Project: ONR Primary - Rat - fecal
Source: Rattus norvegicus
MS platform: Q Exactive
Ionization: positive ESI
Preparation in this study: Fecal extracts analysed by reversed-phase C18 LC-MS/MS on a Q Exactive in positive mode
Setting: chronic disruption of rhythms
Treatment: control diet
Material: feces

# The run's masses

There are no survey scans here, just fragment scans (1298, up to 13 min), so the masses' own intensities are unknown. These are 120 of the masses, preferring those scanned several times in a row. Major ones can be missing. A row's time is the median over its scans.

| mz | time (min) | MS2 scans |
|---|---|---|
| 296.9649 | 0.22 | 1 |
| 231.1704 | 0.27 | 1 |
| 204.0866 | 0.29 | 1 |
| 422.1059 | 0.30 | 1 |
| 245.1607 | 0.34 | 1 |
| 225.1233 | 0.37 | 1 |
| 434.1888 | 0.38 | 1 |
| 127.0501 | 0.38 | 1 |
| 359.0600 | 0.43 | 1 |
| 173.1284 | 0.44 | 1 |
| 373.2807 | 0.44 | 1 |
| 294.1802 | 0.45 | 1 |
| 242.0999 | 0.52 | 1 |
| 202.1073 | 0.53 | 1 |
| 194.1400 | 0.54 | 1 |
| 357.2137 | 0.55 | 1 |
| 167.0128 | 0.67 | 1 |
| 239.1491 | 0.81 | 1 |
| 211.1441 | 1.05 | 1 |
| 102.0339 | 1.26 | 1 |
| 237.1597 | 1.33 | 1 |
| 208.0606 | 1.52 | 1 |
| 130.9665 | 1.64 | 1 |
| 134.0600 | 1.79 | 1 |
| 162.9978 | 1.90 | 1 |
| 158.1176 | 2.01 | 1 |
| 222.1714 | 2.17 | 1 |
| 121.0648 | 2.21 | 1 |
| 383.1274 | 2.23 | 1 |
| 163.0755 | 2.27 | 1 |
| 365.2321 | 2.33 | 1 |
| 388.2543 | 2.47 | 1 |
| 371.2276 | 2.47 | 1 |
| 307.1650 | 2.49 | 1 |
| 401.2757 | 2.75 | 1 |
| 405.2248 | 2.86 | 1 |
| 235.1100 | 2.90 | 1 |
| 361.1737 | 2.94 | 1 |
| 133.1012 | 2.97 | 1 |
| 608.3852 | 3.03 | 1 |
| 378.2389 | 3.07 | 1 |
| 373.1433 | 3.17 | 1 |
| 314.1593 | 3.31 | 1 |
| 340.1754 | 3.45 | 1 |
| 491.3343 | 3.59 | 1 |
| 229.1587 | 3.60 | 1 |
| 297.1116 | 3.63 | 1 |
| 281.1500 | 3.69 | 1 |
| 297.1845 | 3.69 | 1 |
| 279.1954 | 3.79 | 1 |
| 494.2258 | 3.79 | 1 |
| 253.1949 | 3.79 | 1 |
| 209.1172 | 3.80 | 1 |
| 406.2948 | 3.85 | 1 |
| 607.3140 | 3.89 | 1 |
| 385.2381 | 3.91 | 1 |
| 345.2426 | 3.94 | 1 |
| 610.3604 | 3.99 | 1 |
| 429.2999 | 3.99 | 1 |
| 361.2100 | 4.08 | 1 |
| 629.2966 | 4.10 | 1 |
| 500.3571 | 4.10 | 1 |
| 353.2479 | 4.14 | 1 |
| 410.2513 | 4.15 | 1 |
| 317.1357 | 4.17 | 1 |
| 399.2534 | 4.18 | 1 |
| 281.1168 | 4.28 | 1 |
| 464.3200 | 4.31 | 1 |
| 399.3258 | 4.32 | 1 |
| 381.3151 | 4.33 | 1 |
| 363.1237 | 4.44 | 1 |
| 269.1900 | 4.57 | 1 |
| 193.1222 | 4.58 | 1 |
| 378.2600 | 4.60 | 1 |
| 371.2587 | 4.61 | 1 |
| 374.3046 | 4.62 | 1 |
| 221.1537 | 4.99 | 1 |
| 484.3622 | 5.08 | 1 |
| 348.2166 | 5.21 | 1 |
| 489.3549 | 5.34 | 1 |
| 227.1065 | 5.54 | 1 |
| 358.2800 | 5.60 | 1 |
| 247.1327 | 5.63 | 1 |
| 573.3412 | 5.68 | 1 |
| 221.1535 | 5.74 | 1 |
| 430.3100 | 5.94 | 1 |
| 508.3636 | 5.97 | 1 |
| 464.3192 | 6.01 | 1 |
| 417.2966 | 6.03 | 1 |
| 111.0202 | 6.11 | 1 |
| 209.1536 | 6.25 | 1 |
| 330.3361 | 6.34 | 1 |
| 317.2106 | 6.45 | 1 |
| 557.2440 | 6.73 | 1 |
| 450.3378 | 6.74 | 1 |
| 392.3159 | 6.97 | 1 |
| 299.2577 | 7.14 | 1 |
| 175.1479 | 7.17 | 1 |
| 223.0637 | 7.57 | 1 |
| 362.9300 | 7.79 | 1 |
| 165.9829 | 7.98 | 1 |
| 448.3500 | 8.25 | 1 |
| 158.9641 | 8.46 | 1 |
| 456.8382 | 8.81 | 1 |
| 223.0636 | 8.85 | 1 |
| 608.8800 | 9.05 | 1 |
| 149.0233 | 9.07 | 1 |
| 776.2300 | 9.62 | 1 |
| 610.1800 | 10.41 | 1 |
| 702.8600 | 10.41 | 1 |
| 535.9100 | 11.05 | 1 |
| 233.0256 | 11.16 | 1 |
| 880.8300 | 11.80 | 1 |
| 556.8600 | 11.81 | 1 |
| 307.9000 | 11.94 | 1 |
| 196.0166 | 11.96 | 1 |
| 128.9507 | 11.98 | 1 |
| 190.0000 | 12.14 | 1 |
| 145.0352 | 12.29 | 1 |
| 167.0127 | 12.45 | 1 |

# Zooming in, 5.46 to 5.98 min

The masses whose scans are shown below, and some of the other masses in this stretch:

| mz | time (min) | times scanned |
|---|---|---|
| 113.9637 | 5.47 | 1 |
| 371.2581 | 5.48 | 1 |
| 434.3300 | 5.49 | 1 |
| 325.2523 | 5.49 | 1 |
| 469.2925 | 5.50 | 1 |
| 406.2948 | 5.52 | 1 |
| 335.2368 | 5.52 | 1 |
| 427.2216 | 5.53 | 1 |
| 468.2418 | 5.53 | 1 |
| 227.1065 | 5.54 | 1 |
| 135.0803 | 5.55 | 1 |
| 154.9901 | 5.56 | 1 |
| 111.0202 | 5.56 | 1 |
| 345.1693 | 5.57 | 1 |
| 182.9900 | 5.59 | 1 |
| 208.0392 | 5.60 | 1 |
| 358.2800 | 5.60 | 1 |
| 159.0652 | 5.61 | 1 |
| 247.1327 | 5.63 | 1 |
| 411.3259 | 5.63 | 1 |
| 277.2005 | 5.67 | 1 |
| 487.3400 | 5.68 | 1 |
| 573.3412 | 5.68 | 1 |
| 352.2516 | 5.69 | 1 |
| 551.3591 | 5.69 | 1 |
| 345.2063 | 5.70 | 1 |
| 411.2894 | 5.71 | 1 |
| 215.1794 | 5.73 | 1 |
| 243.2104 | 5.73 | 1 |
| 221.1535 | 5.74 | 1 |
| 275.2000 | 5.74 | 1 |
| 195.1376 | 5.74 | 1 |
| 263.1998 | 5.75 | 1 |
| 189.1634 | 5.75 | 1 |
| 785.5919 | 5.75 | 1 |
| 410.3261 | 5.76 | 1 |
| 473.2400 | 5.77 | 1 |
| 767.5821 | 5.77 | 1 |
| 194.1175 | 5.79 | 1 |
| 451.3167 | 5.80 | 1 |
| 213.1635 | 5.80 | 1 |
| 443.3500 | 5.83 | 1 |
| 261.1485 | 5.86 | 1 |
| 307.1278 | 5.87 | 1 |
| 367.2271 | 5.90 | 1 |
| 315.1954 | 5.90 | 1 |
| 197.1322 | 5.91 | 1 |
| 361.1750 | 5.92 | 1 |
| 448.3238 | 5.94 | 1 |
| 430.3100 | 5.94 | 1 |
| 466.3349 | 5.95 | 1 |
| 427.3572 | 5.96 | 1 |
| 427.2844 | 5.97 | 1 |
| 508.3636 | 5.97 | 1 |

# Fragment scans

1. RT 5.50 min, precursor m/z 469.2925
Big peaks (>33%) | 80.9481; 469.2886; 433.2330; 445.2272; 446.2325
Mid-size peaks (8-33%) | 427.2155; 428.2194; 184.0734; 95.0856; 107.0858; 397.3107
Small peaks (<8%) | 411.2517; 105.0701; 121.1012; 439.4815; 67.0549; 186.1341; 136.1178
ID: By mass alone: 121.1012 C9H13+, 107.0858 C8H11+, 105.0701 C8H9+, 95.0856 C7H11+, 67.0549 C5H7+.

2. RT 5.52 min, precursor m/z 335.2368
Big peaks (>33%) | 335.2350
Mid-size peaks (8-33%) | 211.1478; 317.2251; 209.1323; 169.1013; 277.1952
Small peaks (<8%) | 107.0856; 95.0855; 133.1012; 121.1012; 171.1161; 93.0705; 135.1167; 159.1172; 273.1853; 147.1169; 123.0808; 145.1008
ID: By mass alone: 169.1013 C13H13+, 159.1172 C12H15+, 147.1169 C11H15+, 145.1008 C11H13+, 135.1167 C10H15+, 133.1012 C10H13+, 123.0808 C8H11O+, 121.1012 C9H13+, 107.0856 C8H11+, 95.0855 C7H11+, 93.0705 C7H9+.

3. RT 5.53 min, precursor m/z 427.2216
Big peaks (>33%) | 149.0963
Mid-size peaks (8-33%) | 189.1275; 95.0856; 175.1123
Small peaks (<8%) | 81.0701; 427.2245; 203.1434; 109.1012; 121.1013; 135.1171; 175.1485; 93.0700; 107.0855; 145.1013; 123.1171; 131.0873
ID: Ranked ion formulas (unconfirmed): C24H31N2O5+ 0.14. By mass alone: 149.0963 C10H13O+, 109.1012 C8H13+, 95.0856 C7H11+, 81.0701 C6H9+.

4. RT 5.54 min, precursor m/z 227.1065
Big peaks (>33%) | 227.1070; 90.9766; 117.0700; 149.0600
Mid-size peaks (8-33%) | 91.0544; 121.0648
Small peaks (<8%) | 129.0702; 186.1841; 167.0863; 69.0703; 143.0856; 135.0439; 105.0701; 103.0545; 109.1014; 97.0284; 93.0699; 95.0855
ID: Composition C15H15O2+; not identified further. Confidence 0.94.
Peak formulas, by exact mass: 69.0703 C5H9+; 91.0544 C7H7+; 93.0699 C7H9+; 95.0855 C7H11+; 97.0284 C5H5O2+; 103.0545 C8H7+; 105.0701 C8H9+; 117.0700 C9H9+; 121.0648 C8H9O+; 129.0702 C10H9+ loss of C5H6O2; 135.0439 C8H7O2+ loss of C7H8; 143.0856 C11H11+ loss of C4H4O2; 149.0600 C9H9O2+ loss of C6H6; 167.0863 C13H11+ loss of C2H4O2; 227.1070 C15H15O2+ precursor
Possible structures for C15H14O2 [M+H]+ (probability): Pinosylvin methyl ether, COc1cc(O)cc(C=Cc2ccccc2)c1 59%; other 41%

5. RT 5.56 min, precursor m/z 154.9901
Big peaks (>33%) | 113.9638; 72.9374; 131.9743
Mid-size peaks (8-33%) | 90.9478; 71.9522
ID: Likely inorganic or metal-containing ion. Confidence 0.80.

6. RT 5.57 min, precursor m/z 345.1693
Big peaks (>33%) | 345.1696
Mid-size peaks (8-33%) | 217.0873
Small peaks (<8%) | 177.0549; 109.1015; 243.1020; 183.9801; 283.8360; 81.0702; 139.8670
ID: Composition C20H25O5+; not identified further.

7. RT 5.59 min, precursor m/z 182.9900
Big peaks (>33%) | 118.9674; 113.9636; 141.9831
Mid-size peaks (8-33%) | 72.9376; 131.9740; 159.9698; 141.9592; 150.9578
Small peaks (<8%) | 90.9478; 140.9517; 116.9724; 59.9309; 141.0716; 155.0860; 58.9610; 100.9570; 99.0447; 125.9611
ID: Likely inorganic or metal-containing ion. Confidence 0.80.

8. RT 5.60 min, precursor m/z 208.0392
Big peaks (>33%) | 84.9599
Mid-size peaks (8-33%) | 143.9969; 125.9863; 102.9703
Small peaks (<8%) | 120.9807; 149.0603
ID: Reads as calcium adduct ion (CaC7H10N3O2+). Confidence 0.80.

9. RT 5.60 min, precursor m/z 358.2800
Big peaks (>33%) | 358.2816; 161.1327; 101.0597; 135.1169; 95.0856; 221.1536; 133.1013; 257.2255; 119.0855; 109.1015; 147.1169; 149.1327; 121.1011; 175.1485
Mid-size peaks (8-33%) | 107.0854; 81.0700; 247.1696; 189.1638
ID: By mass alone: 149.1327 C11H17+, 147.1169 C11H15+, 135.1169 C10H15+, 133.1013 C10H13+, 121.1011 C9H13+, 119.0855 C9H11+, 109.1015 C8H13+, 107.0854 C8H11+, 101.0597 C5H9O2+, 95.0856 C7H11+, 81.0700 C6H9+.

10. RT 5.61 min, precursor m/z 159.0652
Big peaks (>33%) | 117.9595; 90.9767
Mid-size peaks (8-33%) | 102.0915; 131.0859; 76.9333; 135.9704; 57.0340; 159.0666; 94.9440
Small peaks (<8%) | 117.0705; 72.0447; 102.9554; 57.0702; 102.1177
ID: Likely inorganic or metal-containing ion. This scan alone may not settle the call. Confidence 0.78.

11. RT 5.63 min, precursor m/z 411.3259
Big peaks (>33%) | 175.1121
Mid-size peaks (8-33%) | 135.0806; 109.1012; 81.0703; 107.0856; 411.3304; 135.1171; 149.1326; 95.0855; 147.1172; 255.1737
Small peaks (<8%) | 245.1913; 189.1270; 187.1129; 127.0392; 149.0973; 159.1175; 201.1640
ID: Composition C28H43O2+; not identified further. This scan alone may not settle the call. Confidence 0.90.
Peak formulas, by exact mass: 81.0703 C6H9+; 95.0855 C7H11+; 107.0856 C8H11+; 109.1012 C8H13+; 135.0806 C9H11O+; 135.1171 C10H15+; 147.1172 C11H15+; 149.1326 C11H17+; 159.1175 C12H15+; 175.1121 C12H15O+; 187.1129 C13H15O+; 189.1270 C13H17O+; 201.1640 C15H21+; 255.1737 C18H23O+; 411.3304 C28H43O2+ precursor

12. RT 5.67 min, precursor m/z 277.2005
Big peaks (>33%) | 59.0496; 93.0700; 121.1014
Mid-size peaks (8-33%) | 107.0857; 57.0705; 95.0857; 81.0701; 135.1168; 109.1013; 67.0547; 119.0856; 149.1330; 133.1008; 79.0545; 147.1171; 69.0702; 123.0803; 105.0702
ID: C14H29O5+; most likely C14H28O5 as [M+H]+. No structure assigned. Confidence 0.77.
Peak formulas, by exact mass: 57.0705 C4H9+; 59.0496 C3H7O+; 67.0547 C5H7+; 69.0702 C5H9+; 79.0545 C6H7+; 81.0701 C6H9+; 93.0700 C7H9+; 95.0857 C7H11+; 105.0702 C8H9+; 107.0857 C8H11+; 109.1013 C8H13+; 119.0856 C9H11+; 121.1014 C9H13+; 123.0803 C8H11O+; 133.1008 C10H13+; 135.1168 C10H15+; 147.1171 C11H15+; 149.1330 C11H17+

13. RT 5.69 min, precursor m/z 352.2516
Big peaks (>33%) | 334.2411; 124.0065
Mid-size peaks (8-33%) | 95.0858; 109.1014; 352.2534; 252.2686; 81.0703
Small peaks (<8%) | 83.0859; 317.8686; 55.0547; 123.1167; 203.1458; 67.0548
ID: C17H38NO4S+; most likely C17H37NO4S as [M+H]+. No structure assigned. Confidence 0.99.
Peak formulas, by exact mass: 55.0547 C4H7+; 67.0548 C5H7+; 81.0703 C6H9+; 83.0859 C6H11+; 95.0858 C7H11+; 109.1014 C8H13+; 123.1167 C9H15+; 124.0065 C2H6NO3S+; 203.1458 C11H23OS+; 252.2686 C17H34N+; 334.2411 C17H36NO3S+ loss of H2O; 352.2534 C17H38NO4S+ precursor

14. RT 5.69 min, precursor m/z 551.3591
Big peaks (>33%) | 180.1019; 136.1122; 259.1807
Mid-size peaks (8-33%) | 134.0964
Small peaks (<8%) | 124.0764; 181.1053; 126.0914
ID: Ranked ion formulas (unconfirmed): C32H47N4O4+ 0.15. By mass alone: 136.1122 C9H14N+, 134.0964 C9H12N+.

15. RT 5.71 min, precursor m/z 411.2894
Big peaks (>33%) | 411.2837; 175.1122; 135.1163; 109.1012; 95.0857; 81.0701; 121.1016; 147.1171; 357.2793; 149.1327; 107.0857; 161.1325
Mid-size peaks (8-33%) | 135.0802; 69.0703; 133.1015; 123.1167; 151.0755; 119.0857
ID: By mass alone: 161.1325 C12H17+, 149.1327 C11H17+, 147.1171 C11H15+, 135.0802 C9H11O+, 133.1015 C10H13+, 123.1167 C9H15+, 121.1016 C9H13+, 119.0857 C9H11+, 109.1012 C8H13+, 107.0857 C8H11+, 95.0857 C7H11+, 81.0701 C6H9+, 69.0703 C5H9+.

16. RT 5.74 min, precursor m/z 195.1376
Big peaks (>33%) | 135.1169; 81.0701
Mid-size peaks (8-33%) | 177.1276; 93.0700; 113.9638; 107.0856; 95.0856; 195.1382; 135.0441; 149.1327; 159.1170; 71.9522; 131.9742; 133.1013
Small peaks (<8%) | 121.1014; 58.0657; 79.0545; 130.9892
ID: Composition C12H19O2+; not identified further. Confidence 1.00.
Peak formulas, by exact mass: 79.0545 C6H7+; 81.0701 C6H9+; 93.0700 C7H9+; 95.0856 C7H11+; 107.0856 C8H11+ loss of C4H8O2; 121.1014 C9H13+ loss of C3H6O2; 133.1013 C10H13+ loss of C2H6O2; 135.1169 C10H15+ loss of C2H4O2; 149.1327 C11H17+ loss of CH2O2; 159.1170 C12H15+ loss of 2 H2O; 177.1276 C12H17O+ loss of H2O; 195.1382 C12H19O2+ precursor

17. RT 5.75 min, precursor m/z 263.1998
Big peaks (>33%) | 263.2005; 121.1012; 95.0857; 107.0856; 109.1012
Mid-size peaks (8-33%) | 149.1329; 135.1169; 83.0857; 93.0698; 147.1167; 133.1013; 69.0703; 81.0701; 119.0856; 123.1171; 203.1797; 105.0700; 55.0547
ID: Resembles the [M+H]+ spectrum of b-Caryophyllene oxide (C=C1CCC2OC2(C)CCC2C1CC2(C)C, m/z 221.1900); the precursor differs by +C2H2O. Formula C17H26O2, [M+H]+. Suggests an acetyl group added. The link is tentative.
Peak formulas, by exact mass: 55.0547 C4H7+; 69.0703 C5H9+; 81.0701 C6H9+; 83.0857 C6H11+; 93.0698 C7H9+; 95.0857 C7H11+; 105.0700 C8H9+; 107.0856 C8H11+; 109.1012 C8H13+; 119.0856 C9H11+; 121.1012 C9H13+; 123.1171 C9H15+; 133.1013 C10H13+; 135.1169 C10H15+; 147.1167 C11H15+; 149.1329 C11H17+; 203.1797 C15H23+ loss of C2H4O2; 263.2005 C17H27O2+ precursor

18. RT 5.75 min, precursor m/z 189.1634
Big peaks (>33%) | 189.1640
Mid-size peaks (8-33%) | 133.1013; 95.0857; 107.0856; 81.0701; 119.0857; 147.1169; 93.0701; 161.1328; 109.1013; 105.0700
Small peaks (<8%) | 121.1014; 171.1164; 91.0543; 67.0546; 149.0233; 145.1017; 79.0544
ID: Composition C14H21+; not identified further. Confidence 1.00.
Peak formulas, by exact mass: 67.0546 C5H7+; 79.0544 C6H7+; 81.0701 C6H9+; 91.0543 C7H7+ loss of C7H14; 93.0701 C7H9+ loss of C7H12; 95.0857 C7H11+ loss of C7H10; 105.0700 C8H9+ loss of C6H12; 107.0856 C8H11+ loss of C6H10; 109.1013 C8H13+ loss of C6H8; 119.0857 C9H11+ loss of C5H10; 121.1014 C9H13+ loss of C5H8; 133.1013 C10H13+ loss of C4H8; 145.1017 C11H13+ loss of C3H8; 147.1169 C11H15+ loss of C3H6; 161.1328 C12H17+ loss of C2H4; 189.1640 C14H21+ precursor

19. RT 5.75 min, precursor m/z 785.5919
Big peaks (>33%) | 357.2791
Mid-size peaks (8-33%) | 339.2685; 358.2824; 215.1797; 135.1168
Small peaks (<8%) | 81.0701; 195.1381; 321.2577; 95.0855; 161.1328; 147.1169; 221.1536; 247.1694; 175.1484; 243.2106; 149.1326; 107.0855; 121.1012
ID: Composition C48H81O8+; not identified further. Confidence 1.00.
Peak formulas, by exact mass: 81.0701 C6H9+; 95.0855 C7H11+; 107.0855 C8H11+; 121.1012 C9H13+; 135.1168 C10H15+; 147.1169 C11H15+; 149.1326 C11H17+; 161.1328 C12H17+; 175.1484 C13H19+; 195.1381 C12H19O2+; 215.1797 C16H23+; 221.1536 C14H21O2+; 243.2106 C18H27+; 247.1694 C16H23O2+; 321.2577 C24H33+; 339.2685 C24H35O+; 357.2791 C24H37O2+

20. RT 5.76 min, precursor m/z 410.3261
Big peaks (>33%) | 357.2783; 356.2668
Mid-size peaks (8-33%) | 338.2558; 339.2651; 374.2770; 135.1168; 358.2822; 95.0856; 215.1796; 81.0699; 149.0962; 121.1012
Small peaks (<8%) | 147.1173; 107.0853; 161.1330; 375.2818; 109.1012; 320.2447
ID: [M+NH4]+ of C24H40O4; probably Deoxycholic acid, CC(CCC(=O)O)C1CCC2C3CCC4CC(O)CCC4(C)C3CC(O)C12C or a near isomer.

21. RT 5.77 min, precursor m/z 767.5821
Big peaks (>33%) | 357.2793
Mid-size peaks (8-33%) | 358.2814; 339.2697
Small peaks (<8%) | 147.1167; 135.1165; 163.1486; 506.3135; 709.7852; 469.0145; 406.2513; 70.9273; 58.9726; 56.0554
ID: C48H79O7+; most likely C48H78O7 as [M+H]+. No structure assigned. Confidence 0.93. Likely class: Steroids and steroid derivatives.
Peak formulas, by exact mass: 135.1165 C10H15+; 147.1167 C11H15+; 163.1486 C12H19+; 339.2697 C24H35O+; 357.2793 C24H37O2+
Possible structures for C48H78O7 [M+H]+ (probability): CC(CCC(=O)OC1CCC2(C)C(C1)CC(O)C1C2CCC2(C)C(C(C)CCC(=O)O)CCC12)C1CCC2C3C(O)CC4CC(O)CCC4(C)C3CCC12C 14%; CC(CCC(=O)O)C1CCC2C3C(O)CC4CC(OC(=O)CCC(C)C5CCC6C7CCC8CC(O)CCC8(C)C7CC(O)C56C)CCC4(C)C3CCC12C 4%; CC(CCC(=O)OC1CCC2(C)C(CCC3C2CC(O)C2(C)C(C(C)CCC(=O)O)CCC32)C1)C1CCC2C3CCC4CC(O)CCC4(C)C3CC(O)C12C 4%; CC(CCC(=O)OC1CCC2(C)C(CCC3C2CC(O)C2(C)C(C(C)CCC(=O)O)CCC32)C1)C1CCC2C3C(O)CC4CC(O)CCC4(C)C3CCC12C 3%; other 75%

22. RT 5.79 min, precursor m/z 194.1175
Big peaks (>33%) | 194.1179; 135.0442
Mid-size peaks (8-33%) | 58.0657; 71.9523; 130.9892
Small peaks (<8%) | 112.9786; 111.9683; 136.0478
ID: C11H16NO2+; most likely C11H16NO2 as [M]+. No structure assigned. Confidence 0.80.
Peak formulas, by exact mass: 58.0657 C3H8N+; 135.0442 C8H7O2+ loss of C3H9N; 194.1179 C11H16NO2+ precursor
Possible structures for C11H16NO2 [M]+ (probability): (4-carboxyphenyl)methyl-trimethylazanium, C[N+](C)(C)Cc1ccc(C(=O)O)cc1 48%; (3-carboxyphenyl)methyl-trimethylazanium, C[N+](C)(C)Cc1cccc(C(=O)O)c1 3%; other 49%

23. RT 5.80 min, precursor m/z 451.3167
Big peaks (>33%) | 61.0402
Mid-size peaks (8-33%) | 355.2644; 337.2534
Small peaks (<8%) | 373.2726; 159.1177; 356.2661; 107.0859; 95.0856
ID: C25H43N2O5+; most likely C25H42N2O5 as [M+H]+. No structure assigned. This scan alone may not settle the call. Confidence 0.77.
Peak formulas, by exact mass: 337.2534 C24H33O+; 355.2644 C24H35O2+
Possible structures for C25H42N2O5 [M+H]+ (probability): CC(CCC(=O)O)C1CCC2C3C(O)CC4CC(NC(N)=O)CCC4(C)C3CC(O)C12C (in silico) 12%; other 88%

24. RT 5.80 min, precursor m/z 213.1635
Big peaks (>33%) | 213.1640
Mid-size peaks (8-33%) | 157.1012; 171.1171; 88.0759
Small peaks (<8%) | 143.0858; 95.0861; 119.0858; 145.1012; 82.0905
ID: Composition C16H21+; not identified further. Confidence 1.00.
Peak formulas, by exact mass: 95.0861 C7H11+; 119.0858 C9H11+ loss of C7H10; 143.0858 C11H11+ loss of C5H10; 145.1012 C11H13+ loss of C5H8; 157.1012 C12H13+ loss of C4H8; 171.1171 C13H15+ loss of C3H6; 213.1640 C16H21+ precursor
Possible structures for C16H22O [M+H-H2O]+ (probability): 1,4a-dimethyl-2,3,4,9,10,10a-hexahydrophenanthren-1-ol, CC1(O)CCCC2(C)c3ccccc3CCC12 13%; 1,1,4a-trimethyl-3,4,9,9a-tetrahydro-2H-fluoren-9-ol, CC1(C)CCCC2(C)c3ccccc3C(O)C12 7%; 2,4a-dimethyl-1,3,4,9,10,10a-hexahydrophenanthren-2-ol, CC1(O)CCC2(C)c3ccccc3CCC2C1 5%; other 75%

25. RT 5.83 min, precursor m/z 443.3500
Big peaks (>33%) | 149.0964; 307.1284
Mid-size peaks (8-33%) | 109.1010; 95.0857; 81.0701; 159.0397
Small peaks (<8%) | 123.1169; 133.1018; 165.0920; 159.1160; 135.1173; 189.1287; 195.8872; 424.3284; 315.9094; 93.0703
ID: Best ion formula, uncertain: C29H47O3+. This scan alone may not settle the call. Confidence 0.86.
Peak formulas, by exact mass: 81.0701 C6H9+; 93.0703 C7H9+; 95.0857 C7H11+; 109.1010 C8H13+; 123.1169 C9H15+; 133.1018 C10H13+; 135.1173 C10H15+; 149.0964 C10H13O+; 159.1160 C12H15+; 165.0920 C10H13O2+
Possible structures for C29H46O3 [M+H]+ (probability): 7-Oxocholesteryl acetate, CC(=O)OC1CCC2(C)C(=CC(=O)C3C2CCC2(C)C(C(C)CCCC(C)C)CCC32)C1 28%; 4beta-methylzymosterol-4alpha-carboxylate, CC(C)=CCCC(C)C1CCC2C3=C(CCC21C)C1(C)CCC(O)C(C)(C(=O)O)C1CC3 3%; other 69%

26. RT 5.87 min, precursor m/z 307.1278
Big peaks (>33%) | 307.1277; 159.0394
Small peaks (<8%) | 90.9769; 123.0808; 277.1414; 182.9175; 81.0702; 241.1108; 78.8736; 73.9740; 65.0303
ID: By mass alone: 123.0808 C8H11O+, 81.0702 C6H9+.

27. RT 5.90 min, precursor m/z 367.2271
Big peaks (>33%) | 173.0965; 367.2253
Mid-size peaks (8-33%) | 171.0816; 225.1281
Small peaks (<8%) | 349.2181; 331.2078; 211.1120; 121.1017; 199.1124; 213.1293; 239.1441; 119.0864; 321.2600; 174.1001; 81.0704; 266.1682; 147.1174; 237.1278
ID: Composition C24H31O3+; not identified further. Confidence 1.00. Likely class: Steroids and steroid derivatives.
Peak formulas, by exact mass: 81.0704 C6H9+; 119.0864 C9H11+; 121.1017 C9H13+; 147.1174 C11H15+; 171.0816 C12H11O+; 173.0965 C12H13O+; 199.1124 C14H15O+; 211.1120 C15H15O+; 225.1281 C16H17O+; 237.1278 C17H17O+; 239.1441 C17H19O+; 367.2253 C24H31O3+ precursor

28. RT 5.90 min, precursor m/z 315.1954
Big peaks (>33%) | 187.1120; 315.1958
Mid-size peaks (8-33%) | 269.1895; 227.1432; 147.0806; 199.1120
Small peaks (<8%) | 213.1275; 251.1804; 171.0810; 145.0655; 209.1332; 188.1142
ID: [M+H]+, C20H26O3, CC(C)c1ccc2c(c1)C(=O)CC1C(C)(C(=O)O)CCCC21C, 1,4a-dimethyl-9-oxo-7-propan-2-yl-3,4,10,10a-tetrahydro-2H-phenanthrene-1-carboxylic acid [level 2].
Peak formulas, by exact mass: 145.0655 C10H9O+; 147.0806 C10H11O+; 171.0810 C12H11O+; 187.1120 C13H15O+; 199.1120 C14H15O+; 209.1332 C16H17+; 213.1275 C15H17O+; 227.1432 C16H19O+ loss of C4H8O2; 251.1804 C19H23+ loss of CH2O2 + H2O; 269.1895 C19H25O+ loss of CH2O2; 315.1958 C20H27O3+ precursor

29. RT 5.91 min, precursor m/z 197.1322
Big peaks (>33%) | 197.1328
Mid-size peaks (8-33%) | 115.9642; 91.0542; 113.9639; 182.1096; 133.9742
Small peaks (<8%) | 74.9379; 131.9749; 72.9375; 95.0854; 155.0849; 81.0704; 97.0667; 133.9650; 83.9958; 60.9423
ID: Best ion formula, uncertain: C15H17+. This scan alone may not settle the call.

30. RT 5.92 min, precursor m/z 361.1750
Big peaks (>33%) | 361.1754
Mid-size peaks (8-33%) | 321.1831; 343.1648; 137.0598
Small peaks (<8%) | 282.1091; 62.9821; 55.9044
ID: Ranked ion formulas (unconfirmed): C15H31NaO6P+ 0.14. Precursor loses H2O to 343.1648.

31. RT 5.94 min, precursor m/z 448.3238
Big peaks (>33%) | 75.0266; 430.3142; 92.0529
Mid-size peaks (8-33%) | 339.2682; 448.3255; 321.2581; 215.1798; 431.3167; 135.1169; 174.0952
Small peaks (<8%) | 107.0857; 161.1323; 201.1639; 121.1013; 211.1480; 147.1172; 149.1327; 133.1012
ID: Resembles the [M+H-H2O]+ spectrum of Met-CDCA (CSCCC(NC(=O)CCC(C)C1CCC2C3C(O)CC4CC(O)CCC4(C)C3CCC12C)C(=O)O, m/z 506.3299); the precursor differs by -C2H2O2. Ion formula C27H46NO2S+. Treat the relationship as a lead only.
Peak formulas, by exact mass: 75.0266 C3H7S+; 92.0529 C3H10NS+; 107.0857 C8H11+; 121.1013 C9H13+; 133.1012 C10H13+; 135.1169 C10H15+; 147.1172 C11H15+; 149.1327 C11H17+; 161.1323 C12H17+; 174.0952 C8H16NOS+; 201.1639 C15H21+; 211.1480 C16H19+; 215.1798 C16H23+; 321.2581 C24H33+; 339.2682 C24H35O+; 430.3142 C27H44NOS+ loss of H2O; 448.3255 C27H46NO2S+ precursor

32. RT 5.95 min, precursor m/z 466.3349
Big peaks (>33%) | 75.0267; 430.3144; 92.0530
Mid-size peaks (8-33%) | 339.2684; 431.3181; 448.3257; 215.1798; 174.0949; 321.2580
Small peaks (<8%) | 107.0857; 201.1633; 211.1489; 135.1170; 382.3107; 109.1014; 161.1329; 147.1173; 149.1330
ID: Tentatively CSCCNC(=O)CCC(C)C1CCC2C3CCC4CC(O)CCC4(C)C3CC(O)C12C or a related isomer (C27H47NO3S, [M+H]+). Confidence 0.52.
Peak formulas, by exact mass: 75.0267 C3H7S+; 92.0530 C3H10NS+; 107.0857 C8H11+; 109.1014 C8H13+; 135.1170 C10H15+; 147.1173 C11H15+; 149.1330 C11H17+; 161.1329 C12H17+; 174.0949 C8H16NOS+; 201.1633 C15H21+; 211.1489 C16H19+; 215.1798 C16H23+; 321.2580 C24H33+; 339.2684 C24H35O+; 382.3107 C26H40NO+; 430.3144 C27H44NOS+ loss of 2 H2O; 448.3257 C27H46NO2S+ loss of H2O
Possible structures for C27H47NO3S [M+H]+ (probability): CSCCNC(=O)CCC(C)C1CCC2C3CCC4CC(O)CCC4(C)C3CC(O)C12C 30%; CSCCNC(=O)CCC(C)C1CCC2C3C(O)CC4CC(O)CCC4(C)C3CCC12C 19%; other 51%

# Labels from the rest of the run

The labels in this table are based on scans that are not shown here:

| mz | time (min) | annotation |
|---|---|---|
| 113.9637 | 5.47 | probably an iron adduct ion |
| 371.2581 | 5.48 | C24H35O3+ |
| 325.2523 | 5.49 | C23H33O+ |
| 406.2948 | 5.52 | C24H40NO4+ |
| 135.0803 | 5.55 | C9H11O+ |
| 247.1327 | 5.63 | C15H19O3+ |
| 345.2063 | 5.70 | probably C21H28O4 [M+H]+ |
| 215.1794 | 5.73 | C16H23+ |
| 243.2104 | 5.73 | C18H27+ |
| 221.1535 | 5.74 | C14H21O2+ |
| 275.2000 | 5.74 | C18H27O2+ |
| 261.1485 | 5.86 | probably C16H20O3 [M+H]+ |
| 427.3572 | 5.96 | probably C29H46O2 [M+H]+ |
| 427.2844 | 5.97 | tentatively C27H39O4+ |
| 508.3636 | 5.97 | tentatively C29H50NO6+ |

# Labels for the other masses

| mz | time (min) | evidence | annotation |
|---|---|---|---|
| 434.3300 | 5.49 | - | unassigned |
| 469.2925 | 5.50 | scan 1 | unassigned |
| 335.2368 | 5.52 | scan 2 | unassigned |
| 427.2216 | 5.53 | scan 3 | unassigned |
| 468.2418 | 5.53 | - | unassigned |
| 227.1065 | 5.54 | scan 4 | C15H15O2+ |
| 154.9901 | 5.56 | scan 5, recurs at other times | probably an inorganic or metal-containing ion (perhaps background, or a peak's tail) |
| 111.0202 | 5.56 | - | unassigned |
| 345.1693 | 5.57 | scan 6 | probably C20H25O5+ |
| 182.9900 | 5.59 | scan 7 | probably an inorganic or metal-containing ion |
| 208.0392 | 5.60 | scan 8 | probably a calcium adduct ion |
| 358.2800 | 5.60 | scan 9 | unassigned |
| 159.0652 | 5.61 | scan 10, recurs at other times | probably an inorganic or metal-containing ion (perhaps background, or a peak's tail) |
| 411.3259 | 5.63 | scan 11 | probably C28H43O2+ |
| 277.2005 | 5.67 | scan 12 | probably C14H28O5 [M+H]+ |
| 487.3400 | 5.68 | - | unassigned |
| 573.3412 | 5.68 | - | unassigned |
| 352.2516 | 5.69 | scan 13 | probably C17H37NO4S [M+H]+ |
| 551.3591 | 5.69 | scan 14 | unassigned |
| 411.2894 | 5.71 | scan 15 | unassigned |
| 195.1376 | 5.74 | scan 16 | C12H19O2+ |
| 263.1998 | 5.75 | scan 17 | probably C17H26O2 [M+H]+ |
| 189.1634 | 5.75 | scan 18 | C14H21+ |
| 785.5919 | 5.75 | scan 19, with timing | probably [2M+H]+ of the molecule that gives 410.3261 (likely Deoxycholic acid or an isomer) |
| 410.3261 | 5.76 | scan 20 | likely Deoxycholic acid or an isomer, C24H40O4 [M+NH4]+ |
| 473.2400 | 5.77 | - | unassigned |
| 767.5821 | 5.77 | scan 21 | probably C48H78O7 [M+H]+ |
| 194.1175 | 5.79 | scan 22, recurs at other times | probably C11H16NO2 [M]+ (perhaps background, or a peak's tail) |
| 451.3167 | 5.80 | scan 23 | probably C25H42N2O5 [M+H]+ |
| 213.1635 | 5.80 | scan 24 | C16H21+ |
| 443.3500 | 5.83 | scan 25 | tentatively C29H47O3+ |
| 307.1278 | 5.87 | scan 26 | unassigned |
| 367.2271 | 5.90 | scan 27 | C24H31O3+ |
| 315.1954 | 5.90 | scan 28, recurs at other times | putatively 1,4a-dimethyl-9-oxo-7-propan-2-yl-3,4,10,10a-tetrahydro-2H-phenanthrene-1-carboxylic acid, C20H26O3 [M+H]+ (perhaps background, or a peak's tail) |
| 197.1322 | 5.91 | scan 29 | tentatively C15H17+ |
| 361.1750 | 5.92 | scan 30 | unassigned |
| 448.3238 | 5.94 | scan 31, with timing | probably [M+H-H2O]+ of the molecule that gives 466.3349 (C27H47NO3S) |
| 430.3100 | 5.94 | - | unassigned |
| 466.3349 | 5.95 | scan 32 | tentatively CSCCNC(=O)CCC(C)C1CCC2C3CCC4CC(O)CCC4(C)C3CC(O)C12C or an isomer, C27H47NO3S [M+H]+ |

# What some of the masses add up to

- At 5.76 min, 2 masses probably come from one molecule, likely Deoxycholic acid or an isomer (C24H40O4): 410.3261 [M+NH4]+ and 785.5919 [2M+H]+.
- At 5.95 min, 2 masses probably come from one molecule, tentatively CSCCNC(=O)CCC(C)C1CCC2C3CCC4CC(O)CCC4(C)C3CC(O)C12C or an isomer (C27H47NO3S): 466.3349 [M+H]+ and 448.3238 [M+H-H2O]+.